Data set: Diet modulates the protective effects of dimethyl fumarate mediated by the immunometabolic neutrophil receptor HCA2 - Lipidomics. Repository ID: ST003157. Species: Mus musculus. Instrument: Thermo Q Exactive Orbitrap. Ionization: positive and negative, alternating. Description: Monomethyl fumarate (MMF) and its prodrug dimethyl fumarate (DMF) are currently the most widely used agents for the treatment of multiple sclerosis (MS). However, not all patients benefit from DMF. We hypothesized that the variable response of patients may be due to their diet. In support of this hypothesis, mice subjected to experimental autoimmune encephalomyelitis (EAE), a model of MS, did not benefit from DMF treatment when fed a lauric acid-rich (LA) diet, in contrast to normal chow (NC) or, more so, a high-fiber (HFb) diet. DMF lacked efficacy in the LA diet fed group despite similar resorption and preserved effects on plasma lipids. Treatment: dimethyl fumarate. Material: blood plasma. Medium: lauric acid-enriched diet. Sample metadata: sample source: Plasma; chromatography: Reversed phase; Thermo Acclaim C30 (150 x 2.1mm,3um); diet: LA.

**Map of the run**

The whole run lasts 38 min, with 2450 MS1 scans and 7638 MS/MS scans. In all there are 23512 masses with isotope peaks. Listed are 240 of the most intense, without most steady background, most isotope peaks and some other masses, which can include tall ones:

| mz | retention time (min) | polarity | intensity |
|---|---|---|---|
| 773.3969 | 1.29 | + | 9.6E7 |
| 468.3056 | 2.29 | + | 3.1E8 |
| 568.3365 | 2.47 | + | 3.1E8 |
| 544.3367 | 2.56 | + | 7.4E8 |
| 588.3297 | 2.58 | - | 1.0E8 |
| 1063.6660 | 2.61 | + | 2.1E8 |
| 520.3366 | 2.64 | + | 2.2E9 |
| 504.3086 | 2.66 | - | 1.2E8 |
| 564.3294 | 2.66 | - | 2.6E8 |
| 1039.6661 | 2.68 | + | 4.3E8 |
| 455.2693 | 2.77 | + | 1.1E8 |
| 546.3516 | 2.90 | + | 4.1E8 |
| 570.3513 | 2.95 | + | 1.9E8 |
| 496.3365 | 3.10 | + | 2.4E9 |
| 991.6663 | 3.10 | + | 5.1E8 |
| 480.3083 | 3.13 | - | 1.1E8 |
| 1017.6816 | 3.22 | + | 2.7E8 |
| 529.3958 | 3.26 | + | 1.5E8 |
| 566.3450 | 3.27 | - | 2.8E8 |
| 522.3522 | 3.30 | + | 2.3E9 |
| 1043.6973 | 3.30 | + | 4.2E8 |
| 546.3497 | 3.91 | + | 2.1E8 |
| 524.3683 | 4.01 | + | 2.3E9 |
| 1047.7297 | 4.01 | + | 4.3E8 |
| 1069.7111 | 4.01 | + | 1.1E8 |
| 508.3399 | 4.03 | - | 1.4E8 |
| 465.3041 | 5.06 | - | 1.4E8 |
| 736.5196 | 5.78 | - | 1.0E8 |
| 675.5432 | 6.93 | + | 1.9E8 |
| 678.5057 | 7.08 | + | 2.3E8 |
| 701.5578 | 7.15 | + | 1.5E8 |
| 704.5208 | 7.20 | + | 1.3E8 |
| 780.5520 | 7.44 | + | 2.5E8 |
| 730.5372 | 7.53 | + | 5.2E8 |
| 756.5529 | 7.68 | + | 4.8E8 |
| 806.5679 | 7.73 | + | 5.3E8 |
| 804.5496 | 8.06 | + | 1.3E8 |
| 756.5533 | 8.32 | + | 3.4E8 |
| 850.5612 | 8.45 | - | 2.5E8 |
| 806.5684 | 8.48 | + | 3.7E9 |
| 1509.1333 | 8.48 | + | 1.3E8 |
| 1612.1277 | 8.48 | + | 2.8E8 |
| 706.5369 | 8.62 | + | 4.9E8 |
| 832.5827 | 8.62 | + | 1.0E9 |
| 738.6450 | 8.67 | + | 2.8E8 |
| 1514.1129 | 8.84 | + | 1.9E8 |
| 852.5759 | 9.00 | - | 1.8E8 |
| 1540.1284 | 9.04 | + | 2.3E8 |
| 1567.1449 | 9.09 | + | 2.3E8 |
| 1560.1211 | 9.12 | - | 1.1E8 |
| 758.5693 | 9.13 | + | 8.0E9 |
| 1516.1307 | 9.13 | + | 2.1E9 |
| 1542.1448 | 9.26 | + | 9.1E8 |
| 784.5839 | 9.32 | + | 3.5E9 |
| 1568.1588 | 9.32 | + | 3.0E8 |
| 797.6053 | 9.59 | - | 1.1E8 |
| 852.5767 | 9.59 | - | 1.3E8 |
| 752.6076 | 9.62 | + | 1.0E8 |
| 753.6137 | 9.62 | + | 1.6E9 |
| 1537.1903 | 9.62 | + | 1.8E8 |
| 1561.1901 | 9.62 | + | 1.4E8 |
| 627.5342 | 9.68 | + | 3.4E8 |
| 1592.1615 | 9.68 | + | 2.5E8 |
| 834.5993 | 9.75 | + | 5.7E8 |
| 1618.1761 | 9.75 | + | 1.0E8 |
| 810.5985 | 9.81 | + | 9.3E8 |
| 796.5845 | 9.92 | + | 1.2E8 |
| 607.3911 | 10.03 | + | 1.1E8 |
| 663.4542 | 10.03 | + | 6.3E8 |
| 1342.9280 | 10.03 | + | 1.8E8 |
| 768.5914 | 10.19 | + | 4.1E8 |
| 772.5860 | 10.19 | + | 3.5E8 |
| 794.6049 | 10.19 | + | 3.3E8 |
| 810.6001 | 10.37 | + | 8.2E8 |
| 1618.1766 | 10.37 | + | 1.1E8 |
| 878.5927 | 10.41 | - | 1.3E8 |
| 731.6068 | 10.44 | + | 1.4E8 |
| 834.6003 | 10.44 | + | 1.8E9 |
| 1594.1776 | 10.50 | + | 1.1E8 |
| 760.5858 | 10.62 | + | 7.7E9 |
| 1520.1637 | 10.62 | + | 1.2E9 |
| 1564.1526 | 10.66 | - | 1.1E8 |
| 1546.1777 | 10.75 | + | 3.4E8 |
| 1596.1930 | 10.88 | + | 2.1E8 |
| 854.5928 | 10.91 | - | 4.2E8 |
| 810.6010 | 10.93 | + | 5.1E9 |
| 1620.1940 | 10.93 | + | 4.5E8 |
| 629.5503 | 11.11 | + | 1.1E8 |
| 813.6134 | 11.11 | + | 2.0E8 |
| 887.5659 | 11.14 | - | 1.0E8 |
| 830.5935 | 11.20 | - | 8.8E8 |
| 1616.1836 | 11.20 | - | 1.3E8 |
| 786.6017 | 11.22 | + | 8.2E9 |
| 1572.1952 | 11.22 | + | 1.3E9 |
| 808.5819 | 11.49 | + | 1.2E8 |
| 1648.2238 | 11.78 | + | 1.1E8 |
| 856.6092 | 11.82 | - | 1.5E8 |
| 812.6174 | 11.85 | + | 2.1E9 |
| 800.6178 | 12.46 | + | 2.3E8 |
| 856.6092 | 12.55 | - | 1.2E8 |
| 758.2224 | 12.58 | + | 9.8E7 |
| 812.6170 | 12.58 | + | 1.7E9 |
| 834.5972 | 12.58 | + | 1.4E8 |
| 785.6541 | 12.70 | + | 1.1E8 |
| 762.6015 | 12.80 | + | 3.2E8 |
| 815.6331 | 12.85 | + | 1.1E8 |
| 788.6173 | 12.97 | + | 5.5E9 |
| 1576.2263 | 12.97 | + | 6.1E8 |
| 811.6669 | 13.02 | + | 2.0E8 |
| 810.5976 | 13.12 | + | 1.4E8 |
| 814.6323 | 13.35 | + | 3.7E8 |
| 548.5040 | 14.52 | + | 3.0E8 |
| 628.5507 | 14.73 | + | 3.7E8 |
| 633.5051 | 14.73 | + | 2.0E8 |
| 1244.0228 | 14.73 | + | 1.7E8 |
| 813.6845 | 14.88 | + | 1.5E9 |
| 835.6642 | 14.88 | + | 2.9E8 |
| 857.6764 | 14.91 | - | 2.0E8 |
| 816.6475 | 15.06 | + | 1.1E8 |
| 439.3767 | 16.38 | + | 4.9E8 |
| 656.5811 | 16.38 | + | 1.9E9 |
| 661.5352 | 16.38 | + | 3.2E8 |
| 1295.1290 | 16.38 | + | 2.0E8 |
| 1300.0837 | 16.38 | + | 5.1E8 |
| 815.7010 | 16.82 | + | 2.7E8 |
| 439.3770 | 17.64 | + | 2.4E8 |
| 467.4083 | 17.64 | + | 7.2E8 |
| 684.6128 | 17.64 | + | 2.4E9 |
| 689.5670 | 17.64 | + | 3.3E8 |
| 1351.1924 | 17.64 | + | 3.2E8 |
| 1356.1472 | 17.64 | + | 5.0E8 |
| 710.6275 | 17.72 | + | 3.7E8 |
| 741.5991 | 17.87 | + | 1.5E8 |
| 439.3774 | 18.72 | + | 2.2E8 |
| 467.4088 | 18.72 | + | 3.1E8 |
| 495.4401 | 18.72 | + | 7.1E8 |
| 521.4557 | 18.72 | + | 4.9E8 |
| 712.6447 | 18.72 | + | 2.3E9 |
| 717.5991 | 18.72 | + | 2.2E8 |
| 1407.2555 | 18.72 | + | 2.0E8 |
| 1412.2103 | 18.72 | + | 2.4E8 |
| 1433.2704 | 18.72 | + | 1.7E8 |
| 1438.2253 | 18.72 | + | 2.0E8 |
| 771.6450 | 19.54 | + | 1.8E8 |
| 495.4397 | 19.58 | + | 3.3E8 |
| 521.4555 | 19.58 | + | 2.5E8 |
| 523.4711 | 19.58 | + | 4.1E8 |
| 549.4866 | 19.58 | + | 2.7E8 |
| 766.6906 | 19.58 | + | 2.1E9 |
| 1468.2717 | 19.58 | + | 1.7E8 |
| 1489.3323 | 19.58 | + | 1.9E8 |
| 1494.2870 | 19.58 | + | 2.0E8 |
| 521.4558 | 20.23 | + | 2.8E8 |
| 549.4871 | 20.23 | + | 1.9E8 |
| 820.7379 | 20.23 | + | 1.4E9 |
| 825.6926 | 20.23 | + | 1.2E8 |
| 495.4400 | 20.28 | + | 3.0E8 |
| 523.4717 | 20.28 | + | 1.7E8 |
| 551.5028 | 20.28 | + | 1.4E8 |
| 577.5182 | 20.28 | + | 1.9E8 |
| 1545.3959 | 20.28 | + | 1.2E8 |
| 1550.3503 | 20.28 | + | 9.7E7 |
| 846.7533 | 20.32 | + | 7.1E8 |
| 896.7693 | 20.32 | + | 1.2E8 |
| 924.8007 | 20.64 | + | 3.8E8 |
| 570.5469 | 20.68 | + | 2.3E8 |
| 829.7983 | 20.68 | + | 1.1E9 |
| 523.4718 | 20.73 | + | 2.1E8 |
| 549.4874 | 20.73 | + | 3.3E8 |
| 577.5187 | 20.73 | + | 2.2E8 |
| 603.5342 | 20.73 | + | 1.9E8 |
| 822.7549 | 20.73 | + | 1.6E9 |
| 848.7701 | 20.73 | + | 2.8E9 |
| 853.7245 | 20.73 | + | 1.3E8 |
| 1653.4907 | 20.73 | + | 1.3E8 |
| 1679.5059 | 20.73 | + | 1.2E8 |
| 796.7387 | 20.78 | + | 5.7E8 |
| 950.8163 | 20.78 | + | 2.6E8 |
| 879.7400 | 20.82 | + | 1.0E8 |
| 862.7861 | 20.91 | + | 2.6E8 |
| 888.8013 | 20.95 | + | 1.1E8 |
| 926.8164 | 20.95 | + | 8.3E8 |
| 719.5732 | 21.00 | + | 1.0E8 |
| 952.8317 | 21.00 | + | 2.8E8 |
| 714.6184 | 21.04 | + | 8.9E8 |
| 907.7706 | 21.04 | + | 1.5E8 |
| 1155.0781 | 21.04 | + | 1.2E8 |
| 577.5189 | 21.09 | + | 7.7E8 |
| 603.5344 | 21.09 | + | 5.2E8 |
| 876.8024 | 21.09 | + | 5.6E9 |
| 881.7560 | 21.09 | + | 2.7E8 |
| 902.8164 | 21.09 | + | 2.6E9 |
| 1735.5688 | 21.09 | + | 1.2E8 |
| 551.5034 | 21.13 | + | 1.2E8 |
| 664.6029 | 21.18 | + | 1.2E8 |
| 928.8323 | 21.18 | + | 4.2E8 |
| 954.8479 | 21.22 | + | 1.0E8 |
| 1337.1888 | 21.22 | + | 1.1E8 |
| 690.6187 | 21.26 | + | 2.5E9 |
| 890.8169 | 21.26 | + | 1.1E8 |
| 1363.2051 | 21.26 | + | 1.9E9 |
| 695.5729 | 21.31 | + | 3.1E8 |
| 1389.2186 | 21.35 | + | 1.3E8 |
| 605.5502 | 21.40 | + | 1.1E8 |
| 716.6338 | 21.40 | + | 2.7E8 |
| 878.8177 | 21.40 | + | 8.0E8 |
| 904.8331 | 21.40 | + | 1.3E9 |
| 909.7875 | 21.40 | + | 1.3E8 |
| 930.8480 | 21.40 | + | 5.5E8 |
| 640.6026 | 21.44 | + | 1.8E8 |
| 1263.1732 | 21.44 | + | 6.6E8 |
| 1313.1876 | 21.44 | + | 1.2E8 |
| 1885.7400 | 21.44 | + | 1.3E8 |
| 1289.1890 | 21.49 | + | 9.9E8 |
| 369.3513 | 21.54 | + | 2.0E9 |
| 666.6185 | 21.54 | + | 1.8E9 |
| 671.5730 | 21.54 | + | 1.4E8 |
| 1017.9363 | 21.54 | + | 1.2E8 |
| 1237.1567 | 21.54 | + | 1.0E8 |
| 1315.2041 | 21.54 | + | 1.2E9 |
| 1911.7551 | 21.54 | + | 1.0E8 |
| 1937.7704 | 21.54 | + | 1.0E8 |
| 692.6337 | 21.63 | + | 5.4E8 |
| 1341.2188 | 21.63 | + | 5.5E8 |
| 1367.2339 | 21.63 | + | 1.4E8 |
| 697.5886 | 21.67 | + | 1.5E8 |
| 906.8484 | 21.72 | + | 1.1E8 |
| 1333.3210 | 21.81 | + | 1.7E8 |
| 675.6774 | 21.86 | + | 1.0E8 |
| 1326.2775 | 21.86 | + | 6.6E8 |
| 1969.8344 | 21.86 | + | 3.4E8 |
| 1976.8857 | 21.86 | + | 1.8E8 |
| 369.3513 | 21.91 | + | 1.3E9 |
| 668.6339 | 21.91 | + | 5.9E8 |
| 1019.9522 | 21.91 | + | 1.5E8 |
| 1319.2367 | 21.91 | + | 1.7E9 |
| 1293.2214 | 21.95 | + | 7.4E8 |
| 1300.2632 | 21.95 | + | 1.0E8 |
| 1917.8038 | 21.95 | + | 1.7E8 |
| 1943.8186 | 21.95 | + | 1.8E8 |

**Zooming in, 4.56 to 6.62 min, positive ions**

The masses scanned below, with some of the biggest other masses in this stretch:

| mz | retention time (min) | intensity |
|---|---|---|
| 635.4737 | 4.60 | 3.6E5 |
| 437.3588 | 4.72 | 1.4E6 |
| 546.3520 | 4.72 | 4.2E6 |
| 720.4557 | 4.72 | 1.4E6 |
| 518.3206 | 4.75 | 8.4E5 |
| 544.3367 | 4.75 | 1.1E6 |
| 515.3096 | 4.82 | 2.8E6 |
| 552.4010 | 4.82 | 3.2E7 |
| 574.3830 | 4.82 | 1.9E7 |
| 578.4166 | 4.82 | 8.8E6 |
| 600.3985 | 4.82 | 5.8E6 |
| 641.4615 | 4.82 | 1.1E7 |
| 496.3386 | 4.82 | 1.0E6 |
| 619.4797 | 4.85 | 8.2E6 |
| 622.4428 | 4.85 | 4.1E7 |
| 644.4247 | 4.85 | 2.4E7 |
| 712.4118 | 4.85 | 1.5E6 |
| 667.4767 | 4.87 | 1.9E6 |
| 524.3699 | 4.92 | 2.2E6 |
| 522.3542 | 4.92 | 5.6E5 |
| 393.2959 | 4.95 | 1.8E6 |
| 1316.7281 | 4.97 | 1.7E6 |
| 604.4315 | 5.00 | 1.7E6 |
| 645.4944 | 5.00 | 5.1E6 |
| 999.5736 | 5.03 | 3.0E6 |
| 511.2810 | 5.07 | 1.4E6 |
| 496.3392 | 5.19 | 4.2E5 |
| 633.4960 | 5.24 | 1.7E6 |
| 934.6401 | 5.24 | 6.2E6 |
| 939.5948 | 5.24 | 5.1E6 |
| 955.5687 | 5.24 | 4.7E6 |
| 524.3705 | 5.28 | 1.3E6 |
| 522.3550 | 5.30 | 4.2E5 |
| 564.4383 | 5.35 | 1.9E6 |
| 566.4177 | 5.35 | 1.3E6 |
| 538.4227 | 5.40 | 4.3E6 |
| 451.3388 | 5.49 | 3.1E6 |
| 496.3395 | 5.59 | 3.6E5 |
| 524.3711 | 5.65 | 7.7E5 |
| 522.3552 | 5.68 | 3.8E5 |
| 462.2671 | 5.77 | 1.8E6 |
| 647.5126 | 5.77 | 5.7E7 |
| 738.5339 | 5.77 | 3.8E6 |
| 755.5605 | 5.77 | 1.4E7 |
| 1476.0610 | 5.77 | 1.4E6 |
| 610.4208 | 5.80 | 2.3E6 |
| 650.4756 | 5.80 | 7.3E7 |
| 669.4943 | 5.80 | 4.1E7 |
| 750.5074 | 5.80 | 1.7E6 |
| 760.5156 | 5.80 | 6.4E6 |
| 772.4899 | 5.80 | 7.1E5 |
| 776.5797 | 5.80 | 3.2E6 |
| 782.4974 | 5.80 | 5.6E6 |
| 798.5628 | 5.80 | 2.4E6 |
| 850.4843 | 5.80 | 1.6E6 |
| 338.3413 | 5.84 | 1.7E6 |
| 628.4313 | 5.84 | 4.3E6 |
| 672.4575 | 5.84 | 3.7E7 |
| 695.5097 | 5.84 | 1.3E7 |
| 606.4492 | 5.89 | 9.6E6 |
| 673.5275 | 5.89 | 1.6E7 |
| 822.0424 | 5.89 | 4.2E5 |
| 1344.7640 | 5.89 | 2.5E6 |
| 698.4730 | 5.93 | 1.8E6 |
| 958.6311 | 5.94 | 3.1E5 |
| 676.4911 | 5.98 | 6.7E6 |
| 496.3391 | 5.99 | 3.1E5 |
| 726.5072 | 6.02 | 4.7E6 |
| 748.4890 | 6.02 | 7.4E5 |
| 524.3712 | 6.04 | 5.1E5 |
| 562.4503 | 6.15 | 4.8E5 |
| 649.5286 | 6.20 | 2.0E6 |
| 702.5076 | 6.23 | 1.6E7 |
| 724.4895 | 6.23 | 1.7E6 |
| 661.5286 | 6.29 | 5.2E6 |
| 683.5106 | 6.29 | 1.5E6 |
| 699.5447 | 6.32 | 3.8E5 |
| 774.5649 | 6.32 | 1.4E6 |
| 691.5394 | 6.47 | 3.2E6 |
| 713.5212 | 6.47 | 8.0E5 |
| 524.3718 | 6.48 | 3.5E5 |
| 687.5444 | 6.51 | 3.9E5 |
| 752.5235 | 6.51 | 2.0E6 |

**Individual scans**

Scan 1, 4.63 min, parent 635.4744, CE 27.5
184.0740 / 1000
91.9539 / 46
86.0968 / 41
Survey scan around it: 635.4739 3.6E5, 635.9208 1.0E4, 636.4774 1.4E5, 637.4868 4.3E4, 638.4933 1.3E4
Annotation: Tentative formulas, best first: C33H68N2O7P+, score 0.09. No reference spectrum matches.

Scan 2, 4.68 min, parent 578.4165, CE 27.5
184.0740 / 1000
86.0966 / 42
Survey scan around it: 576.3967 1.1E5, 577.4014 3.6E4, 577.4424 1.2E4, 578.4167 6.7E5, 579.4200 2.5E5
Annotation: lysophosphatidylcholine; LPC 22:1; C30H60NO7P; [M+H]+.
Annotated peaks: m/z 86.0966 C5H12N+; m/z 184.0740 C5H15NO4P+

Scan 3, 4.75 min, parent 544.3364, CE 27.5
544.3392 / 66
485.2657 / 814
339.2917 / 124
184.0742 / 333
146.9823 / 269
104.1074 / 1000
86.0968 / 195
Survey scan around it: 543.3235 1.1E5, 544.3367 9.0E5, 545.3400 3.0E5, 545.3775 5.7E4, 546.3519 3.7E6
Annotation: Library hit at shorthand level: LPC 18:1 | C26H52NO7P | [M+Na]+. Double-bond position and branching are not determined. Belongs to lysophosphatidylcholine.
Annotated peaks: m/z 86.0968 C5H12N+; m/z 104.1074 C5H14NO+; m/z 146.9823 C2H5NaO4P+; m/z 339.2917 C21H39O3+; m/z 544.3392 C26H52NNaO7P+ (precursor)

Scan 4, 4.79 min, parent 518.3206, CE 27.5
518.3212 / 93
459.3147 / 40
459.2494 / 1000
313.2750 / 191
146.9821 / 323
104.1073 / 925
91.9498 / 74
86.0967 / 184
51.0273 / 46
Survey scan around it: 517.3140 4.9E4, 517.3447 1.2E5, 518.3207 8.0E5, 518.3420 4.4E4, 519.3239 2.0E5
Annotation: C24H50NO7P, seen as [M+Na]+: LPC 16:0. Branching and the place of the chain on the backbone are not determined. Compound class: lysophosphatidylcholine.
Annotated peaks: m/z 86.0967 C5H12N+; m/z 104.1073 C5H14NO+; m/z 146.9821 C2H5NaO4P+; m/z 313.2750 C19H37O3+; m/z 459.2494 C21H41NaO7P+ (loss of C3H9N); m/z 518.3212 C24H50NNaO7P+ (precursor)

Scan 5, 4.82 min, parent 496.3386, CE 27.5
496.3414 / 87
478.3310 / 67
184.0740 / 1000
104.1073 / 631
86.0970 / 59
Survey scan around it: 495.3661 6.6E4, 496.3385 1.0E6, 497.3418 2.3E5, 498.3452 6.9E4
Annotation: Lipid: LPC 16:0 (C24H50NO7P, [M+H]+). The spectrum gives chain length, not branching or attachment site.
Annotated peaks: m/z 86.0970 C5H12N+; m/z 104.1073 C5H14NO+; m/z 184.0740 C5H15NO4P+; m/z 478.3310 C24H49NO6P+ (loss of H2O); m/z 496.3414 C24H51NO7P+ (precursor)

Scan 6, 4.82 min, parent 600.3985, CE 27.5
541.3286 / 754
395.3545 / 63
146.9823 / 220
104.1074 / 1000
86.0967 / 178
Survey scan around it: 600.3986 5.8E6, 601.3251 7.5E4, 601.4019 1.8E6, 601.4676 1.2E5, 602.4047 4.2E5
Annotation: Appears at about the same time as scan 2, and the two masses fit one molecule, C30H60NO7P, as [M+H]+ there and [M+Na]+ here. The ion is then C30H60NNaO7P+.
Annotated peaks: m/z 86.0967 C5H12N+; m/z 104.1074 C5H14NO+; m/z 146.9823 C2H5NaO4P+; m/z 395.3545 C25H47O3+; m/z 541.3286 C27H51NaO7P+ (loss of C3H9N)

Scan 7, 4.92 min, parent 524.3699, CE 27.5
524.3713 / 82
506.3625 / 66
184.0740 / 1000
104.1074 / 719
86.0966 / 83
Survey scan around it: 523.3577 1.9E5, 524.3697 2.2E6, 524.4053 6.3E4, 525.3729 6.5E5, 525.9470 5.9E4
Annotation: Level 3: LPC 18:0 | C26H54NO7P | [M+H]+.
Annotated peaks: m/z 86.0966 C5H12N+; m/z 104.1074 C5H14NO+; m/z 184.0740 C5H15NO4P+; m/z 506.3625 C26H53NO6P+ (loss of H2O); m/z 524.3713 C26H55NO7P+ (precursor)

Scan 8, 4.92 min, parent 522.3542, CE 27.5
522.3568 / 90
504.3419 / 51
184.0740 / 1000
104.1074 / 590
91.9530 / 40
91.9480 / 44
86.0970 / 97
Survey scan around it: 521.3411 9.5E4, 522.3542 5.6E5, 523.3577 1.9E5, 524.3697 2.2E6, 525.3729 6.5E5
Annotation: LPC 18:1, C26H52NO7P, [M+H]+; lysophosphatidylcholine by its class-specific fragments. The chain is known only by its carbons and double bonds.
Annotated peaks: m/z 86.0970 C5H12N+; m/z 104.1074 C5H14NO+; m/z 184.0740 C5H15NO4P+; m/z 522.3568 C26H53NO7P+ (precursor)

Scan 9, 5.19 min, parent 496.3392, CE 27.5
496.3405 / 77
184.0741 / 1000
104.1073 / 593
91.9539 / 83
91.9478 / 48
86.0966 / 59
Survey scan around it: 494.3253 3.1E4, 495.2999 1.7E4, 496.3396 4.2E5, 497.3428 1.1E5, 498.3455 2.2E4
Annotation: Level 3: LPC 16:0 | C24H50NO7P | [M+H]+. Branching and the place of the chain on the backbone are not determined.
Annotated peaks: m/z 86.0966 C5H12N+; m/z 104.1073 C5H14NO+; m/z 184.0741 C5H15NO4P+; m/z 496.3405 C24H51NO7P+ (precursor)

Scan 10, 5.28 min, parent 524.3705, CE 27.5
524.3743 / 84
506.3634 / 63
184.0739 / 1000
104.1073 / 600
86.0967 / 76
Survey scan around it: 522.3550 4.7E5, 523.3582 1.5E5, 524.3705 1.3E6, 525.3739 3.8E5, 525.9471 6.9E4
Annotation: Level 3: LPC 18:0 | C26H54NO7P | [M+H]+. Branching and the place of the chain on the backbone are not determined.
Annotated peaks: m/z 86.0967 C5H12N+; m/z 104.1073 C5H14NO+; m/z 184.0739 C5H15NO4P+; m/z 506.3634 C26H53NO6P+ (loss of H2O); m/z 524.3743 C26H55NO7P+ (precursor)

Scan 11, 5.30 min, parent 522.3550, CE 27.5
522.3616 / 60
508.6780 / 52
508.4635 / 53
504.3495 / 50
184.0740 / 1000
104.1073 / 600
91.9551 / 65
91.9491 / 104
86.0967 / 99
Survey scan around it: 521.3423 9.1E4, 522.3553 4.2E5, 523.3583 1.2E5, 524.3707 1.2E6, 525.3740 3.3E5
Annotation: Lipid: LPC 18:1 (C26H52NO7P, [M+H]+).
Annotated peaks: m/z 86.0967 C5H12N+; m/z 104.1073 C5H14NO+; m/z 184.0740 C5H15NO4P+; m/z 504.3495 C26H51NO6P+ (loss of H2O); m/z 522.3616 C26H53NO7P+ (precursor)

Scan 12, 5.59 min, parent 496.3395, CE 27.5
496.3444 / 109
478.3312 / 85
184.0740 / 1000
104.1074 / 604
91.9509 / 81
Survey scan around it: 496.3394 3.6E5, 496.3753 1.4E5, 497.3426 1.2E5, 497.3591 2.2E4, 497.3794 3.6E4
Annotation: lysophosphatidylcholine; LPC 16:0; C24H50NO7P; [M+H]+.
Annotated peaks: m/z 104.1074 C5H14NO+; m/z 184.0740 C5H15NO4P+; m/z 478.3312 C24H49NO6P+ (loss of H2O); m/z 496.3444 C24H51NO7P+ (precursor)

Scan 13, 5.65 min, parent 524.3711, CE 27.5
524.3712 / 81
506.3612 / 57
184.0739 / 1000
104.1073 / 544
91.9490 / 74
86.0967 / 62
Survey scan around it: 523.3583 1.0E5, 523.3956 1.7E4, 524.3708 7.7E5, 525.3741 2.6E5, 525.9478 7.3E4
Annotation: LPC 18:0, C26H54NO7P, [M+H]+; lysophosphatidylcholine by its class-specific fragments.
Annotated peaks: m/z 86.0967 C5H12N+; m/z 104.1073 C5H14NO+; m/z 184.0739 C5H15NO4P+; m/z 506.3612 C26H53NO6P+ (loss of H2O); m/z 524.3712 C26H55NO7P+ (precursor)

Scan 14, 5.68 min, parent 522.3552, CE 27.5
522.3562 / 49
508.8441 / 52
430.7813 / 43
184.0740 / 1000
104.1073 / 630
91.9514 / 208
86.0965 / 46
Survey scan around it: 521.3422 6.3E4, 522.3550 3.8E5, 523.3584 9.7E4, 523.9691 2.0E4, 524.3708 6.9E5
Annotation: [M+H]+ of LPC 18:1, C26H52NO7P (rule-based lipid annotation). Double-bond position and branching are not determined.
Annotated peaks: m/z 86.0965 C5H12N+; m/z 104.1073 C5H14NO+; m/z 184.0740 C5H15NO4P+; m/z 522.3562 C26H53NO7P+ (precursor)

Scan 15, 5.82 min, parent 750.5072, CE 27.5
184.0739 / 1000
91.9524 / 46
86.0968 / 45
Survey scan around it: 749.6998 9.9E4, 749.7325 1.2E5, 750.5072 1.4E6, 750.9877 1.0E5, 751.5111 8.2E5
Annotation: Fragments are those of a phosphatidylcholine. Mass fits PC 34:6, C42H72NO8P, as [M+H]+.
Annotated peaks: m/z 86.0968 C5H12N+; m/z 184.0739 C5H15NO4P+

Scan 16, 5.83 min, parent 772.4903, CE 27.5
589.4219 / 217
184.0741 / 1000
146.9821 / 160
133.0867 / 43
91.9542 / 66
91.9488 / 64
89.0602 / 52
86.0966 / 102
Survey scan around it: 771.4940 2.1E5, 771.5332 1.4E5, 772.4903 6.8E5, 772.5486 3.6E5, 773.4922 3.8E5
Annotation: Comes out with scan 15, and the two masses fit one molecule, C42H72NO8P, as [M+H]+ there and [M+Na]+ here. So this ion is probably C42H72NNaO8P+.
Annotated peaks: m/z 86.0966 C5H12N+; m/z 146.9821 C2H5NaO4P+

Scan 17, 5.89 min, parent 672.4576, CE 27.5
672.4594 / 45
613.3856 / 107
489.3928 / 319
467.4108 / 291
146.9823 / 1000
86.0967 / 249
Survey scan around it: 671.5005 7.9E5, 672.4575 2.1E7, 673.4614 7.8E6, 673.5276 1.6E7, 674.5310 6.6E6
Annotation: Ion formula C34H68NNaO8P+; adduct and structure open. (p = 0.93). Likely class: Glycerophospholipids.
Annotated peaks: m/z 86.0967 C5H12N+; m/z 146.9823 C2H5NaO4P+; m/z 613.3856 C31H59NaO8P+ (loss of C3H9N); m/z 672.4594 C34H68NNaO8P+ (precursor)

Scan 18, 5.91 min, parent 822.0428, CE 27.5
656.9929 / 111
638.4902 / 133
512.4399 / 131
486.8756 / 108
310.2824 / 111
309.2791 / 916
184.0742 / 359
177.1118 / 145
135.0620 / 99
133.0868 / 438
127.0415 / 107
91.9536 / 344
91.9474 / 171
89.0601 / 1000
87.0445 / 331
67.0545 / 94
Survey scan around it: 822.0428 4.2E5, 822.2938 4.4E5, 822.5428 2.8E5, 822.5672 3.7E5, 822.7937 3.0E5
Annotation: Fragments with one fitting formula: 89.0601 C4H9O2+, 87.0445 C4H7O2+, 67.0545 C5H7+. Possible markers: 89.0601 (polyethylene glycol unit). No formula scored well. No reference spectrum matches. The spectrum may be mixed.

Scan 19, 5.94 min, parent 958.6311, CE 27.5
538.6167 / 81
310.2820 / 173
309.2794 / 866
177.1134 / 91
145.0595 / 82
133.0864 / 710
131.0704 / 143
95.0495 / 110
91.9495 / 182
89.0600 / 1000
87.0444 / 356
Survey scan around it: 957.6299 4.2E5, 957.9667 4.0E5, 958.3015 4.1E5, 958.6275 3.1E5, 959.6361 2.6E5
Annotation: Fragments with one fitting formula: 89.0600 C4H9O2+, 87.0444 C4H7O2+. Possible markers: 89.0600 (polyethylene glycol unit). No formula scored well. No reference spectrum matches. The spectrum may be mixed.

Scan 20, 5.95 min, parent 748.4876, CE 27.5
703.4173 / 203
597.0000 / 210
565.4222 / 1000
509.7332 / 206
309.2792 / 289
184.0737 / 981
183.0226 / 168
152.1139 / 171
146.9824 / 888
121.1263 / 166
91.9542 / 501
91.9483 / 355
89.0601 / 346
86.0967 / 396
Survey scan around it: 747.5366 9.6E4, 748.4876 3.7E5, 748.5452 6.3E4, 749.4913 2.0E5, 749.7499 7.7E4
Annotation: Ion formula C40H72NNaO8P+; adduct and structure open. (p = 0.95). Likely class: Glycerophospholipids.
Annotated peaks: m/z 86.0967 C5H12N+; m/z 146.9824 C2H5NaO4P+

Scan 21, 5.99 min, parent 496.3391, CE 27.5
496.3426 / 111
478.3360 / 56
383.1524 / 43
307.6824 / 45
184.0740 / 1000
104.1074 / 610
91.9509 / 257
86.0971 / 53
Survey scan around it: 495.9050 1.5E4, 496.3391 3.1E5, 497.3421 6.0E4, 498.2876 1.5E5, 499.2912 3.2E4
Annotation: Fragments are those of a lysophosphatidylcholine. Mass fits LPC 16:0, C24H50NO7P, as [M+H]+. Branching and the place of the chain on the backbone are not determined.
Annotated peaks: m/z 86.0971 C5H12N+; m/z 104.1074 C5H14NO+; m/z 184.0740 C5H15NO4P+; m/z 496.3426 C24H51NO7P+ (precursor)

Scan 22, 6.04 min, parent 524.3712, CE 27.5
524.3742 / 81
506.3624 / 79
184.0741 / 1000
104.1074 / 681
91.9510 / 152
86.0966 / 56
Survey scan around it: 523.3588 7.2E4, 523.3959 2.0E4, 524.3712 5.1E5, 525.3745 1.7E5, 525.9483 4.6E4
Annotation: [M+H]+ of LPC 18:0, C26H54NO7P (rule-based lipid annotation).
Annotated peaks: m/z 86.0966 C5H12N+; m/z 104.1074 C5H14NO+; m/z 184.0741 C5H15NO4P+; m/z 506.3624 C26H53NO6P+ (loss of H2O); m/z 524.3742 C26H55NO7P+ (precursor)

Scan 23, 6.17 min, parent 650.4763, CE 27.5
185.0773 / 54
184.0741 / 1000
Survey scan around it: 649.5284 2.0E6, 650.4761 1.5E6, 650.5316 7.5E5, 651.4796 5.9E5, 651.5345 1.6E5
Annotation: Level 3: PC 26:0 | C34H68NO8P | [M+H]+.
Annotated peaks: m/z 184.0741 C5H15NO4P+

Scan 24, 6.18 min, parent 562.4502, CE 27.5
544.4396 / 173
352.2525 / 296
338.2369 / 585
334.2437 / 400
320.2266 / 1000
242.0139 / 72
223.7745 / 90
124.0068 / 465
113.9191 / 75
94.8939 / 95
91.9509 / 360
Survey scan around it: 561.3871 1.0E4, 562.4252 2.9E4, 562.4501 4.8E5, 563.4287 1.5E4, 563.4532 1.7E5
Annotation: Likely formula C31H63NO5S ([M+H]+, ion C31H64NO5S+). (p = 0.96). Likely class: Fatty Acyls.
Annotated peaks: m/z 124.0068 C2H6NO3S+; m/z 320.2266 C16H34NO3S+; m/z 334.2437 C17H36NO3S+; m/z 338.2369 C16H36NO4S+; m/z 352.2525 C17H38NO4S+; m/z 544.4396 C31H62NO4S+ (loss of H2O)
Chance of each structure for C31H63NO5S [M+H]+: 3-hydroxy-2-(tetradecanoylamino)heptadecane-1-sulfonic acid, CCCCCCCCCCCCCCC(O)C(CS(=O)(=O)O)NC(=O)CCCCCCCCCCCCC 25%; 3-hydroxy-2-(pentadecanoylamino)hexadecane-1-sulfonic acid, CCCCCCCCCCCCCCC(=O)NC(CS(=O)(=O)O)C(O)CCCCCCCCCCCCC 16%; something else 59%

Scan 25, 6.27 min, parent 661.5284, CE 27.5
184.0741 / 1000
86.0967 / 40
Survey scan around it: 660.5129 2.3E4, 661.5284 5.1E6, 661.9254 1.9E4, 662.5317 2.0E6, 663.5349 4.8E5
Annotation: Likely formula C36H73N2O6P ([M+H]+, ion C36H74N2O6P+). (p = 0.99). Likely class: Sphingolipids.
Annotated peaks: m/z 86.0967 C5H12N+; m/z 184.0741 C5H15NO4P+

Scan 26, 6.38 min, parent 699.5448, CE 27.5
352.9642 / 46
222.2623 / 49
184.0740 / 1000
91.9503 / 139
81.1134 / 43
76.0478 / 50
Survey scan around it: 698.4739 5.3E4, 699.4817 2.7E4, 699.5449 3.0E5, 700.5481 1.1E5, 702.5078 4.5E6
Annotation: Fragments are those of a sphingomyelin. Mass fits SM 34:3;O2, C39H75N2O6P, as [M+H]+.
Annotated peaks: m/z 184.0740 C5H15NO4P+

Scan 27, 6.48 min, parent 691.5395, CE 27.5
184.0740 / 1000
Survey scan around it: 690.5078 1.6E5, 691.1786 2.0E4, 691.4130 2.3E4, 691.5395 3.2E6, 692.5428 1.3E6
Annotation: Probably SM 32:1;O3, C37H75N2O7P, as [M+H]+. This ion alone may not settle the call. (p = 0.86).
Annotated peaks: m/z 184.0740 C5H15NO4P+

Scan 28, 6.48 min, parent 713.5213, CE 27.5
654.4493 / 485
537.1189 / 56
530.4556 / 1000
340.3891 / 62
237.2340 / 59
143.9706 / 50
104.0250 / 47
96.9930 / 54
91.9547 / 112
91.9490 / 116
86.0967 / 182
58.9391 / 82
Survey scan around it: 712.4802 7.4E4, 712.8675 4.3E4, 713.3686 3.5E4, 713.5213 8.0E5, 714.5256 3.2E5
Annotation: Appears at about the same time as scan 27, and together they fit one molecule, C37H75N2O7P, as [M+H]+ there and [M+Na]+ here. [M+Na]+ of SM 32:1;O3, C37H75N2O7P. (p = 0.91).
Annotated peaks: m/z 86.0967 C5H12N+; m/z 237.2340 C15H29N2+; m/z 654.4493 C34H66NNaO7P+ (loss of C3H9N)

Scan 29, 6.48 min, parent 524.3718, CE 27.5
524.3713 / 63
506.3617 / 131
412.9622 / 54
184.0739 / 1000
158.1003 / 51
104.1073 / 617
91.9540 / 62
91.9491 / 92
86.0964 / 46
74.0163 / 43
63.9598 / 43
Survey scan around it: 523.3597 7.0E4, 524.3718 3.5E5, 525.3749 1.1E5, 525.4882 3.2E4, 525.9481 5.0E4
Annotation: Lipid: LPC 18:0 (C26H54NO7P, [M+H]+). Branching and the place of the chain on the backbone are not determined.
Annotated peaks: m/z 86.0964 C5H12N+; m/z 104.1073 C5H14NO+; m/z 184.0739 C5H15NO4P+; m/z 506.3617 C26H53NO6P+ (loss of H2O); m/z 524.3713 C26H55NO7P+ (precursor)

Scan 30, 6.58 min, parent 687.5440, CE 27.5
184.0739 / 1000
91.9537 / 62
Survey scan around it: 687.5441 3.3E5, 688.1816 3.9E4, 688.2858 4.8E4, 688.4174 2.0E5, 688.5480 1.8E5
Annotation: SM 33:2;O2, C38H75N2O6P, [M+H]+; sphingomyelin by its class-specific fragments. Sum composition; the individual chains are not resolved.
Annotated peaks: m/z 184.0739 C5H15NO4P+

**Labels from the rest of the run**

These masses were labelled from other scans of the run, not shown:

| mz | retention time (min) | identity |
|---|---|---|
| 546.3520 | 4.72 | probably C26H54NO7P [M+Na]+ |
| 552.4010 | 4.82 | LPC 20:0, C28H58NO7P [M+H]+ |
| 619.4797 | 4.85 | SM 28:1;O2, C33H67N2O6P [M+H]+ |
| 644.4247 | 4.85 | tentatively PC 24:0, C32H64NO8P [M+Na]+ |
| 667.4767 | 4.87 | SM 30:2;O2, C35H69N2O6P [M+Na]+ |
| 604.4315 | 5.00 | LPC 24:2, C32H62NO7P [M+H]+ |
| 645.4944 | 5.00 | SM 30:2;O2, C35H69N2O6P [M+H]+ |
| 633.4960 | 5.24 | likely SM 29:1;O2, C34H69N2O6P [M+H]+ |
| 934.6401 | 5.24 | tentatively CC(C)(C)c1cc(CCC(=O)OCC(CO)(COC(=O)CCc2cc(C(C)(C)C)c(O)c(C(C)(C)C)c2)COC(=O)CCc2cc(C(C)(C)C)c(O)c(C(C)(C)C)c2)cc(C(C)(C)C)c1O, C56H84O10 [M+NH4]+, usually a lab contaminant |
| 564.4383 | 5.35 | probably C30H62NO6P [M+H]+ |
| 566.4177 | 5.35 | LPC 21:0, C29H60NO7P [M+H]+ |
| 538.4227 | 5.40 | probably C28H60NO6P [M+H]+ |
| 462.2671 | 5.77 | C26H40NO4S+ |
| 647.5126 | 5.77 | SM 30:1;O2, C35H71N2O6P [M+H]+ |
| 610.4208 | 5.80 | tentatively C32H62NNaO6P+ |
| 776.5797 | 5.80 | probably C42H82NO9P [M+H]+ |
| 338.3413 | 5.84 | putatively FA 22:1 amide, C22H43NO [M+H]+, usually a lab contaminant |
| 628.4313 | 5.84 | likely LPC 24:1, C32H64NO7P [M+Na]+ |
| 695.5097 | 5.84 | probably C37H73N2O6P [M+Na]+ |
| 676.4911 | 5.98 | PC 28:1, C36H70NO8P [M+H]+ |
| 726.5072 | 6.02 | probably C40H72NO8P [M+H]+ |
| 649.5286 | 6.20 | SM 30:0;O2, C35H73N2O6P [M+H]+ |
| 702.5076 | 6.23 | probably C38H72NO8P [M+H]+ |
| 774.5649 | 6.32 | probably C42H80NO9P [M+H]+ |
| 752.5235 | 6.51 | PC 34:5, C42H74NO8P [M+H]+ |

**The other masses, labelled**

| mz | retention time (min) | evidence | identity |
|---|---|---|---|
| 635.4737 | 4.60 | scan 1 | unknown |
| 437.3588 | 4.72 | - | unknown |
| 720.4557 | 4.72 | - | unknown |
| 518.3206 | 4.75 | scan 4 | putatively LPC 16:0, C24H50NO7P [M+Na]+ |
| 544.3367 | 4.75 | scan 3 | putatively LPC 18:1, C26H52NO7P [M+Na]+ |
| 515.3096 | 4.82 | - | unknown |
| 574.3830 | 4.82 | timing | probably [M+Na]+ of the molecule that gives 552.4010 (LPC 20:0) |
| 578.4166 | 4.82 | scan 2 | LPC 22:1, C30H60NO7P [M+H]+ |
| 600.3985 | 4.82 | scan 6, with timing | probably [M+Na]+ of the molecule that gives 578.4166 (LPC 22:1) |
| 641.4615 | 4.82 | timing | probably [M+Na]+ of the molecule that gives 619.4797 (SM 28:1;O2) |
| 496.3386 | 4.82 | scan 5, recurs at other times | LPC 16:0, C24H50NO7P [M+H]+ (perhaps background, or a peak's tail) |
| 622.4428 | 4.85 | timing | probably [M+H]+ of the molecule that gives 644.4247 (tentatively PC 24:0) |
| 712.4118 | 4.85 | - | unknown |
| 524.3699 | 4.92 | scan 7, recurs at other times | LPC 18:0, C26H54NO7P [M+H]+ (perhaps background, or a peak's tail) |
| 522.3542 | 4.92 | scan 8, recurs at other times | LPC 18:1, C26H52NO7P [M+H]+ (perhaps background, or a peak's tail) |
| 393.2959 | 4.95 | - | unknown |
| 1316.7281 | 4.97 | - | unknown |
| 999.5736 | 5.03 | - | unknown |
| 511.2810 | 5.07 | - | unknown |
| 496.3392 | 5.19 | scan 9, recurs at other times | LPC 16:0, C24H50NO7P [M+H]+ (perhaps background, or a peak's tail) |
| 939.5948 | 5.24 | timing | probably [M+Na]+ of the molecule that gives 934.6401 (C56H84O10), usually a lab contaminant |
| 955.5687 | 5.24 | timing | probably [M+K]+ of the molecule that gives 934.6401 (C56H84O10), usually a lab contaminant |
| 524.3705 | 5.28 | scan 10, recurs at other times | LPC 18:0, C26H54NO7P [M+H]+ (perhaps background, or a peak's tail) |
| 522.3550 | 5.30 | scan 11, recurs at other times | LPC 18:1, C26H52NO7P [M+H]+ (perhaps background, or a peak's tail) |
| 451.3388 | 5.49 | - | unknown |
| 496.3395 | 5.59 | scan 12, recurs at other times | LPC 16:0, C24H50NO7P [M+H]+ (perhaps background, or a peak's tail) |
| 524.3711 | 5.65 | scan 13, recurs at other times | LPC 18:0, C26H54NO7P [M+H]+ (perhaps background, or a peak's tail) |
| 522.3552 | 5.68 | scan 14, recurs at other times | LPC 18:1, C26H52NO7P [M+H]+ (perhaps background, or a peak's tail) |
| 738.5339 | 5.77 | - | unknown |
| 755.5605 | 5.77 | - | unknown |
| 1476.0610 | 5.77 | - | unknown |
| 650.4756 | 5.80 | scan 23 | PC 26:0, C34H68NO8P [M+H]+ |
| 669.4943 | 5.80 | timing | probably [M+Na]+ of the molecule that gives 647.5126 (SM 30:1;O2) |
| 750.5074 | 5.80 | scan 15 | PC 34:6, C42H72NO8P [M+H]+ |
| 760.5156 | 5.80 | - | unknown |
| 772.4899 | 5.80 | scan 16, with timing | probably [M+Na]+ of the molecule that gives 750.5074 (PC 34:6) |
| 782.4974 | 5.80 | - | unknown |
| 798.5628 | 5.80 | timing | probably [M+Na]+ of the molecule that gives 776.5797 (C42H82NO9P) |
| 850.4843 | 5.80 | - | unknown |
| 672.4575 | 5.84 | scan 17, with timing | probably [M+Na]+ of the molecule that gives 650.4756 (PC 26:0) |
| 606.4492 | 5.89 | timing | probably [M+H]+ of the molecule that gives 628.4313 (likely LPC 24:1) |
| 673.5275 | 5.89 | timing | probably [M+H]+ of the molecule that gives 695.5097 (C37H73N2O6P) |
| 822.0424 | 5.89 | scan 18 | unknown |
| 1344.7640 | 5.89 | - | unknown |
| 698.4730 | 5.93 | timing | probably [M+Na]+ of the molecule that gives 676.4911 (PC 28:1) |
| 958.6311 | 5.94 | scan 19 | unknown |
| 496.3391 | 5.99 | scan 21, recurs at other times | LPC 16:0, C24H50NO7P [M+H]+ (perhaps background, or a peak's tail) |
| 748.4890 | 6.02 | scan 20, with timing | probably [M+Na]+ of the molecule that gives 726.5072 (C40H72NO8P) |
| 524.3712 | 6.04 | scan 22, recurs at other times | LPC 18:0, C26H54NO7P [M+H]+ (perhaps background, or a peak's tail) |
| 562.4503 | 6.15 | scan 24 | probably C31H63NO5S [M+H]+ |
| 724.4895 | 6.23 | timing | probably [M+Na]+ of the molecule that gives 702.5076 (C38H72NO8P) |
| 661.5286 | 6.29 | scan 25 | probably C36H73N2O6P [M+H]+ |
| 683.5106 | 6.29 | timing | probably [M+Na]+ of the molecule that gives 661.5286 (C36H73N2O6P) |
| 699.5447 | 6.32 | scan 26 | SM 34:3;O2, C39H75N2O6P [M+H]+ |
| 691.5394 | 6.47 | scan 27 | likely SM 32:1;O3, C37H75N2O7P [M+H]+ |
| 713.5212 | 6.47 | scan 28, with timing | probably [M+Na]+ of the molecule that gives 691.5394 (likely SM 32:1;O3) |
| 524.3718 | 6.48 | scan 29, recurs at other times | LPC 18:0, C26H54NO7P [M+H]+ (perhaps background, or a peak's tail) |
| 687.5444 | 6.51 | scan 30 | SM 33:2;O2, C38H75N2O6P [M+H]+ |

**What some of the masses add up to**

- At 4.82 min, 2 masses probably come from one molecule, LPC 22:1 (C30H60NO7P): 578.4166 [M+H]+ and 600.3985 [M+Na]+.
- At 4.82 min, 2 masses probably come from one molecule, LPC 20:0 (C28H58NO7P): 552.4010 [M+H]+ and 574.3830 [M+Na]+.
- At 4.85 min, 2 masses probably come from one molecule, SM 28:1;O2 (C33H67N2O6P): 619.4797 [M+H]+ and 641.4615 [M+Na]+.
- At 4.85 min, 2 masses probably come from one molecule, tentatively PC 24:0 (C32H64NO8P): 644.4247 [M+Na]+ and 622.4428 [M+H]+.
- At 5.24 min, 3 masses probably come from one molecule, tentatively CC(C)(C)c1cc(CCC(=O)OCC(CO)(COC(=O)CCc2cc(C(C)(C)C)c(O)c(C(C)(C)C)c2)COC(=O)CCc2cc(C(C)(C)C)c(O)c(C(C)(C)C)c2)cc(C(C)(C)C)c1O (C56H84O10), usually a lab contaminant: 934.6401 [M+NH4]+, 939.5948 [M+Na]+ and 955.5687 [M+K]+.
- At 5.77 min, 2 masses probably come from one molecule, SM 30:1;O2 (C35H71N2O6P): 647.5126 [M+H]+ and 669.4943 [M+Na]+.
- At 5.80 min, 2 masses probably come from one molecule, PC 26:0 (C34H68NO8P): 650.4756 [M+H]+ and 672.4575 [M+Na]+.
- At 5.80 min, 2 masses probably come from one molecule, PC 34:6 (C42H72NO8P): 750.5074 [M+H]+ and 772.4899 [M+Na]+.
- At 5.80 min, 2 masses probably come from one molecule, C42H82NO9P: 776.5797 [M+H]+ and 798.5628 [M+Na]+.
- At 5.84 min, 2 masses probably come from one molecule, likely LPC 24:1 (C32H64NO7P): 628.4313 [M+Na]+ and 606.4492 [M+H]+.
- At 5.84 min, 2 masses probably come from one molecule, C37H73N2O6P: 695.5097 [M+Na]+ and 673.5275 [M+H]+.
- At 5.98 min, 2 masses probably come from one molecule, PC 28:1 (C36H70NO8P): 676.4911 [M+H]+ and 698.4730 [M+Na]+.
- At 6.02 min, 2 masses probably come from one molecule, C40H72NO8P: 726.5072 [M+H]+ and 748.4890 [M+Na]+.
- At 6.23 min, 2 masses probably come from one molecule, C38H72NO8P: 702.5076 [M+H]+ and 724.4895 [M+Na]+.
- At 6.29 min, 2 masses probably come from one molecule, C36H73N2O6P: 661.5286 [M+H]+ and 683.5106 [M+Na]+.
- At 6.47 min, 2 masses probably come from one molecule, likely SM 32:1;O3 (C37H75N2O7P): 691.5394 [M+H]+ and 713.5212 [M+Na]+.